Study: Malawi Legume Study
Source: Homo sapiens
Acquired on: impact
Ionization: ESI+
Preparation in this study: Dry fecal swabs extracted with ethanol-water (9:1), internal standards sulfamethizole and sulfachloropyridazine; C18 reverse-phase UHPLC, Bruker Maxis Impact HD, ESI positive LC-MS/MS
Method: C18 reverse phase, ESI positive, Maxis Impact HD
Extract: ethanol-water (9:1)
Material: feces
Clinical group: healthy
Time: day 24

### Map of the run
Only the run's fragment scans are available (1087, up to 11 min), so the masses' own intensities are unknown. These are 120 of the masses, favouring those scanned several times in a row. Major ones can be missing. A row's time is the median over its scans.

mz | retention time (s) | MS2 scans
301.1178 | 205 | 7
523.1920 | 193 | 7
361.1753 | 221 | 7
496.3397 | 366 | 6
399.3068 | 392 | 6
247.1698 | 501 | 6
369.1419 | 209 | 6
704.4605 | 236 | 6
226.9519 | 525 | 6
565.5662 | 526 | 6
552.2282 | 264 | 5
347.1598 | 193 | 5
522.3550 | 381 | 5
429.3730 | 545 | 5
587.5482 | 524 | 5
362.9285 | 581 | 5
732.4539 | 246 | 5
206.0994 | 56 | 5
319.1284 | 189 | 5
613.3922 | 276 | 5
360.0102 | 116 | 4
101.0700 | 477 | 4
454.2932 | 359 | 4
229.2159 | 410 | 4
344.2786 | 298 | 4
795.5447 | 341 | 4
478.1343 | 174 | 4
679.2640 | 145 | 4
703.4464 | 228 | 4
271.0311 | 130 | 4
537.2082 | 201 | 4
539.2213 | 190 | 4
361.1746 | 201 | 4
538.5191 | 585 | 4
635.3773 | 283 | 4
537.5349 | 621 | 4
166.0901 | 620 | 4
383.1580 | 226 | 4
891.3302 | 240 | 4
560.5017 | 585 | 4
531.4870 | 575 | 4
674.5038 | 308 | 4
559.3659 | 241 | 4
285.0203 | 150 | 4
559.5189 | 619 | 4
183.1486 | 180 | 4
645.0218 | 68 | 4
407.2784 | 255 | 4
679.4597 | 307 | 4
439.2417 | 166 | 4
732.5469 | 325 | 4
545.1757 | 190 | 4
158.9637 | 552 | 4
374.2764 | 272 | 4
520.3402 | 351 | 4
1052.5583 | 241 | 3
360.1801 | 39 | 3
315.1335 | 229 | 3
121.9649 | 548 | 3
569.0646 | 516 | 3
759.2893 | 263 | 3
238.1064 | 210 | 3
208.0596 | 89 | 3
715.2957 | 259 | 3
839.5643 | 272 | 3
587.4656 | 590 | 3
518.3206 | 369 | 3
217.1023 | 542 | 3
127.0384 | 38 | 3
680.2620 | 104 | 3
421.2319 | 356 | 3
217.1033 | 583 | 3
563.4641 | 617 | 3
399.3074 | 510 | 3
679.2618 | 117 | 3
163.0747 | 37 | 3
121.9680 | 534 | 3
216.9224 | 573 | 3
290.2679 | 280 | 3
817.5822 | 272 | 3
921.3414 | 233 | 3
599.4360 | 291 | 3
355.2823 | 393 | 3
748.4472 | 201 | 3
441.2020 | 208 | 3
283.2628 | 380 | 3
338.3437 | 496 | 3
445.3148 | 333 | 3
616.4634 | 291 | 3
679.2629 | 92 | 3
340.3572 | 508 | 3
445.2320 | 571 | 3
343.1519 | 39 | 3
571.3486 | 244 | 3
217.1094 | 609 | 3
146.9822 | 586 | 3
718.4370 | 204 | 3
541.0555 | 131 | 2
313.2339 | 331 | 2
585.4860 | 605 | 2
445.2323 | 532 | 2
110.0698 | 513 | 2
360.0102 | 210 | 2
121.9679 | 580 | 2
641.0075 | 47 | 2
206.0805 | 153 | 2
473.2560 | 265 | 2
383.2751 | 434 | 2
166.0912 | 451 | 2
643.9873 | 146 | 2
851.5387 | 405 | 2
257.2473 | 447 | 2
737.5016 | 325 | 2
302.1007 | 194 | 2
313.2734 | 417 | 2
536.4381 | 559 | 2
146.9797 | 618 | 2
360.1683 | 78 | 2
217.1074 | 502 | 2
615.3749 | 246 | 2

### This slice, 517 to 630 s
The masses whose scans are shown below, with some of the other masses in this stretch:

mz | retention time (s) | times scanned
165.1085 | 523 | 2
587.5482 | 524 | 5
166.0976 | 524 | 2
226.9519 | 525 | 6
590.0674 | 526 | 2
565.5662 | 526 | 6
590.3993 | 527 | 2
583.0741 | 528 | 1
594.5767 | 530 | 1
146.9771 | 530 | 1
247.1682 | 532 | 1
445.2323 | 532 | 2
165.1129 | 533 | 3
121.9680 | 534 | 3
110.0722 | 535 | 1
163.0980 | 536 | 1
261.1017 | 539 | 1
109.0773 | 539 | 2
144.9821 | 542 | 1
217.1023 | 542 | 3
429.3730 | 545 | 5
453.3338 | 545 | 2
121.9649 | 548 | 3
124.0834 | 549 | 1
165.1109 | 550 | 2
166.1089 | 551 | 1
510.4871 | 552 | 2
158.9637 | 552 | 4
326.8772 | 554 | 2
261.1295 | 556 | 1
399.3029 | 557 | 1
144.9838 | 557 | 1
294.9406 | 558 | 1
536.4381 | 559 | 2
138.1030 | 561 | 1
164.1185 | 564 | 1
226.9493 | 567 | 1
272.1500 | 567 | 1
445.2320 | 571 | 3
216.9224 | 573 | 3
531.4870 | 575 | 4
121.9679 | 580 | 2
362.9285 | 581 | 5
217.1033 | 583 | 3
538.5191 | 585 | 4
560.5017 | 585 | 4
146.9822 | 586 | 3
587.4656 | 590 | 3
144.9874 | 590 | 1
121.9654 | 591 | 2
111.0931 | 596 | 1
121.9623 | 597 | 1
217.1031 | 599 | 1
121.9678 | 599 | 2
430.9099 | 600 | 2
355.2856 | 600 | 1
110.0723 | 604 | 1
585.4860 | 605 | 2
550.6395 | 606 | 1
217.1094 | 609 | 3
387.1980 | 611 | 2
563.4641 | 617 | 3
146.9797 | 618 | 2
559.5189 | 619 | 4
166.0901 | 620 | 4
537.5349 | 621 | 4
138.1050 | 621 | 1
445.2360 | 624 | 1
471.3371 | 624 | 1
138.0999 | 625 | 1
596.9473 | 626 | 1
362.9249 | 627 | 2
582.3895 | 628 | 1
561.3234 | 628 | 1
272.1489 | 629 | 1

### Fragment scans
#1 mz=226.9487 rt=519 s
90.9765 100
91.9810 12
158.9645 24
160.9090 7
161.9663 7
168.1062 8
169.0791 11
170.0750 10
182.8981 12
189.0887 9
Reads as salt cluster ion.

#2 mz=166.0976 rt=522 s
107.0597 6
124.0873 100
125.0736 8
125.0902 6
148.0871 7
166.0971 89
Ion C8H12N3O+, likely [M+H]+ of C8H11N3O; structure open. This scan alone may not settle the call.
Assigned peaks:
107.0597 C6H7N2+ (loss of C2H5NO)
124.0873 C6H10N3+ (loss of C2H2O)
148.0871 C8H10N3+ (loss of H2O)
166.0971 precursor

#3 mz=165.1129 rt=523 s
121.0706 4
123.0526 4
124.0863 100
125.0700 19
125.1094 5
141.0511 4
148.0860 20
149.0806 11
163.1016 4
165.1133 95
Ion formula probably C8H13N4+. This scan alone may not settle the call.
Assigned peaks:
124.0863 C6H10N3+ (loss of C2H3N)
148.0860 C8H10N3+ (loss of NH3)
165.1133 precursor

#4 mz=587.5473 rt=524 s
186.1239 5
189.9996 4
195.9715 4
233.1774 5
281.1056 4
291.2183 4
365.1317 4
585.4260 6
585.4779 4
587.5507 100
Ion formula probably C36H72N2NaO2+. This ion alone may not settle the call.

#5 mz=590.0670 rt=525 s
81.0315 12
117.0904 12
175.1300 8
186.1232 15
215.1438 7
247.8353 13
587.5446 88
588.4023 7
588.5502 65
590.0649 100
Reads as inorganic or metal-containing ion.

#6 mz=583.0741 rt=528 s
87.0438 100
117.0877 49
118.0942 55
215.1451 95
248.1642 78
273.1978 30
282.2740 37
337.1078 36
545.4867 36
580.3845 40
Reads as inorganic or metal-containing ion. This scan alone may not settle the call.

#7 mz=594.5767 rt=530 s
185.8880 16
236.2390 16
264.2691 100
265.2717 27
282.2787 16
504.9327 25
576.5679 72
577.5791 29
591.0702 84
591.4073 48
Precursor loses H2O to 576.5679. No confident formula. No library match.

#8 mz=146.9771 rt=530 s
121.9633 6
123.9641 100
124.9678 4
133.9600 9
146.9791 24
Reads as inorganic or metal-containing ion.

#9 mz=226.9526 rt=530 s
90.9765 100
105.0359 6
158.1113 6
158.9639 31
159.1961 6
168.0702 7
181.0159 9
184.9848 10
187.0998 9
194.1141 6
Reads as salt cluster ion. This scan alone may not settle the call.

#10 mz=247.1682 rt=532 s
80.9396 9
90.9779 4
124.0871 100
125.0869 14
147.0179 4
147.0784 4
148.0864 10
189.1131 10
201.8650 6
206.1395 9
Ion formula probably C12H19N6+. This scan alone may not settle the call.
Assigned peaks:
124.0871 C6H10N3+
148.0864 C8H10N3+ (loss of C4H9N3)
189.1131 C10H13N4+ (loss of C2H6N2)
206.1395 C10H16N5+ (loss of C2H3N)

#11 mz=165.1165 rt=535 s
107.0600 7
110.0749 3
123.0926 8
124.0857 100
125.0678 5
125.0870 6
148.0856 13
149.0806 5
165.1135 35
Ion C8H13N4+, likely [M+H]+ of C8H12N4; structure open.
Possible structures for C8H12N4 [M+H]+ (probability):
1-ethanimidoyl-4,6-dimethylpyrimidin-2-imine, CC(=N)n1c(C)cc(C)nc1=N, p=0.06
N'-(2,6-dimethylpyrimidin-4-yl)ethanimidamide, CC(N)=Nc1cc(C)nc(C)n1, p=0.04
none of these, p=0.90
Assigned peaks:
107.0600 C6H7N2+ (loss of C2H6N2)
123.0926 C7H11N2+ (loss of CH2N2)
124.0857 C6H10N3+ (loss of C2H3N)
165.1135 precursor

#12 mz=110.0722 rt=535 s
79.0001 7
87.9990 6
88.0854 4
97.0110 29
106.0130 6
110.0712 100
Ion formula probably C5H8N3+. This scan alone may not settle the call.

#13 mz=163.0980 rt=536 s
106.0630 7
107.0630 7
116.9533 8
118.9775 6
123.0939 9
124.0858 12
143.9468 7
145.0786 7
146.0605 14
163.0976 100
Ion formula probably C8H11N4+. This spectrum alone may not be enough to confirm it.

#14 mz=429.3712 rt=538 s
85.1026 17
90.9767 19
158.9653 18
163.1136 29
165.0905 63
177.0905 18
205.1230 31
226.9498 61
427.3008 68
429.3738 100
Composition C29H49O2+; not identified further. This scan alone may not settle the call.

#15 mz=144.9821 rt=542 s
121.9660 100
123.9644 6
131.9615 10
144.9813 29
Reads as inorganic or metal-containing ion.

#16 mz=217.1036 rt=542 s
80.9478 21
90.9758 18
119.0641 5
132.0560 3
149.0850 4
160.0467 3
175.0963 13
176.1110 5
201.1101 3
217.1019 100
Reads as inorganic or metal-containing ion. This scan alone may not settle the call.

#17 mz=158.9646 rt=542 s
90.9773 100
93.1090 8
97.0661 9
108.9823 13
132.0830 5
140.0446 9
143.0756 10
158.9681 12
Reads as salt cluster ion. This scan alone may not settle the call.

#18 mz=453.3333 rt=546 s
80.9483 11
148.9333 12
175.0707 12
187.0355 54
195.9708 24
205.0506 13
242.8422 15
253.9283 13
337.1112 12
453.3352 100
Ion formula probably C30H45O3+. This scan alone may not settle the call. Some main peaks are unassigned, so the spectrum may be mixed.

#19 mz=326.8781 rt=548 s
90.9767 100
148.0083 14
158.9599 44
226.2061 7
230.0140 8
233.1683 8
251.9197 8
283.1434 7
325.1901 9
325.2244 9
Likely salt cluster ion: C2H4O4Cl2F3Na3K+. This scan alone may not settle the call.

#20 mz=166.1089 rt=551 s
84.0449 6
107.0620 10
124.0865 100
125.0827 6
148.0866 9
No confident formula. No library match.

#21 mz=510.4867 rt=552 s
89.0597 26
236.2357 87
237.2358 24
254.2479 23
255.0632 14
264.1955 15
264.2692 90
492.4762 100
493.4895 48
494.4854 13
Ion C32H64NO3+, likely [M+H]+ of C32H63NO3; structure open. Likely class: Sphingolipids.
Assigned peaks:
236.2357 C16H30N+
254.2479 C16H32NO+
264.2692 C18H34N+
492.4762 C32H62NO2+ (loss of H2O)

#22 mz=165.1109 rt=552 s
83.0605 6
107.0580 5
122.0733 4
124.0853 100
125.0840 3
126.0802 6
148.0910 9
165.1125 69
Ion formula probably C6H14N4Na+. This ion alone may not settle the call.
Assigned peaks:
83.0605 C4H7N2+ (loss of C2H7N2Na)
107.0580 C4H8N2Na+ (loss of C2H6N2)
124.0853 C4H11N3Na+ (loss of C2H3N)
165.1125 precursor

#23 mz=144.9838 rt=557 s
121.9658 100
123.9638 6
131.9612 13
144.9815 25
Ion formula probably C5H2N2NaS+. This scan alone may not settle the call. Some main peaks are unassigned, so the spectrum may be mixed.

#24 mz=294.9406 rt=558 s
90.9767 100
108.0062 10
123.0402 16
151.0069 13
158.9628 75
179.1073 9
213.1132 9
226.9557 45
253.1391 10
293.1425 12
Reads as salt cluster ion.

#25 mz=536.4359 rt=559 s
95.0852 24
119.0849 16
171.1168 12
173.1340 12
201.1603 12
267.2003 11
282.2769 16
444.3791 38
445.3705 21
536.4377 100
Precursor loses C3H9NO2 to 445.3705. By mass alone: 171.1168 C13H15+, 95.0852 C7H11+. No confident formula. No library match.

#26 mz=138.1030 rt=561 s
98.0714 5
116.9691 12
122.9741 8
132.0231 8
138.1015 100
Ion formula probably C7H12N3+. This scan alone may not settle the call.

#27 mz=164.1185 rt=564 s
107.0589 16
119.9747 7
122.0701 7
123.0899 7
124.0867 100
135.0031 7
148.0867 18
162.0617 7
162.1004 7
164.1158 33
Ion C9H14N3+, likely [M+H]+ of C9H13N3; structure open. This scan alone may not settle the call.
Assigned peaks:
122.0701 C6H8N3+ (loss of C3H6)
124.0867 C6H10N3+ (loss of C3H4)
148.0867 C8H10N3+ (loss of CH4)

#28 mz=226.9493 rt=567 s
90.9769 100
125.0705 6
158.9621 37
Reads as salt cluster ion.

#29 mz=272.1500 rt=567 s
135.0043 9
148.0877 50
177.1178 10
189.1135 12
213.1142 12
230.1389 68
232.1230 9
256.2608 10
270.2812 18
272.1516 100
Precursor loses C2H2O to 230.1389. Candidate ion formulas, none certain: C13H22NO5+ 0.27. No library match.

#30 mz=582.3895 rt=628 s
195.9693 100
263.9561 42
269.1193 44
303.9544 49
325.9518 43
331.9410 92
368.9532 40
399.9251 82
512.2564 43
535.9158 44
No confident formula. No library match.

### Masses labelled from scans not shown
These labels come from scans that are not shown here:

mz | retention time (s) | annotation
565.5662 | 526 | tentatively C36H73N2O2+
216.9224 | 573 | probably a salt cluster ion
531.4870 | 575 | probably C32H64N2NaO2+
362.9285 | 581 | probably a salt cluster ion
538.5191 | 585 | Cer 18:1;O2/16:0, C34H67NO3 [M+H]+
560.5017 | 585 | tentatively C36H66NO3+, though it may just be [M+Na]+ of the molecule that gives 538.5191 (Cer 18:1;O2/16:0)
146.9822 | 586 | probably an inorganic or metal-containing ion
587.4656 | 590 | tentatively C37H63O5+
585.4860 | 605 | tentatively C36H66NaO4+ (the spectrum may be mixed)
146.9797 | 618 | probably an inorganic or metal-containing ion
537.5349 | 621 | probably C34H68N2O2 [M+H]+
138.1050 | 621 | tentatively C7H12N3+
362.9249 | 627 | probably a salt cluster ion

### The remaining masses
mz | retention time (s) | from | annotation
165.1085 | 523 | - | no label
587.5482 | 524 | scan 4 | tentatively C36H72N2NaO2+
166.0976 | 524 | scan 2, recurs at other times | probably C8H11N3O [M+H]+ (perhaps background, or a peak's tail)
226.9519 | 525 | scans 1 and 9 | probably a salt cluster ion
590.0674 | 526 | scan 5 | probably an inorganic or metal-containing ion
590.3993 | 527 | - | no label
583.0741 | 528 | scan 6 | probably an inorganic or metal-containing ion
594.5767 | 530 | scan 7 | no label
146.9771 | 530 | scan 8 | probably an inorganic or metal-containing ion
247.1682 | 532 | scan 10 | tentatively C12H19N6+
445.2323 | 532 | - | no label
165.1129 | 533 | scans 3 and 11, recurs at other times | probably C8H12N4 [M+H]+ (perhaps background, or a peak's tail)
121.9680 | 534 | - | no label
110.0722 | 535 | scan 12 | tentatively C5H8N3+
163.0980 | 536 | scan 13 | tentatively C8H11N4+
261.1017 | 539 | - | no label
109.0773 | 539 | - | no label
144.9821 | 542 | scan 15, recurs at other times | probably an inorganic or metal-containing ion (perhaps background, or a peak's tail)
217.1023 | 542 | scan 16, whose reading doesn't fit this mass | no label
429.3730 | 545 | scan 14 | probably C29H49O2+
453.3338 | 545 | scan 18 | tentatively C30H45O3+ (the spectrum may be mixed)
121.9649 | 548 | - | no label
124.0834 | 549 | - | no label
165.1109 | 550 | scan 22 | tentatively C6H14N4Na+
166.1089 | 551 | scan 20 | no label
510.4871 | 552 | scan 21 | probably C32H63NO3 [M+H]+
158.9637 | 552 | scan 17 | probably a salt cluster ion
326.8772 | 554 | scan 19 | probably a salt cluster ion
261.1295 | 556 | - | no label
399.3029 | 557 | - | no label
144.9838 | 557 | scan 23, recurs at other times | tentatively C5H2N2NaS+ (the spectrum may be mixed) (perhaps background, or a peak's tail)
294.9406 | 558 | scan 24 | probably a salt cluster ion
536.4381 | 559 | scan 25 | no label
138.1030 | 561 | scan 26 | tentatively C7H12N3+
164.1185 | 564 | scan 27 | probably C9H13N3 [M+H]+
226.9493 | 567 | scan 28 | probably a salt cluster ion
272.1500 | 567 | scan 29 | no label
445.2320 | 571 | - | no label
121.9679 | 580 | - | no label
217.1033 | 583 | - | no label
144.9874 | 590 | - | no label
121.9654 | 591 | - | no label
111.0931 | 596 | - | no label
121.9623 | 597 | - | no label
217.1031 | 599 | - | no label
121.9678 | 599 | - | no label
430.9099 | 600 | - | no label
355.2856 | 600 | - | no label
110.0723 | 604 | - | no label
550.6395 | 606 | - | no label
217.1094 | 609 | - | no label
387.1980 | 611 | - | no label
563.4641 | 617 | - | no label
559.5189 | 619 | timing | probably [M+Na]+ of the molecule that gives 537.5349 (C34H68N2O2)
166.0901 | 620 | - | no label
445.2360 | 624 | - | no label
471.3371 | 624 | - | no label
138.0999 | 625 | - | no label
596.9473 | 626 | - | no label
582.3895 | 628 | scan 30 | no label
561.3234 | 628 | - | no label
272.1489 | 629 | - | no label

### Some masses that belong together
- At 621 s, 2 masses probably come from one molecule, C34H68N2O2: 537.5349 [M+H]+ and 559.5189 [M+Na]+.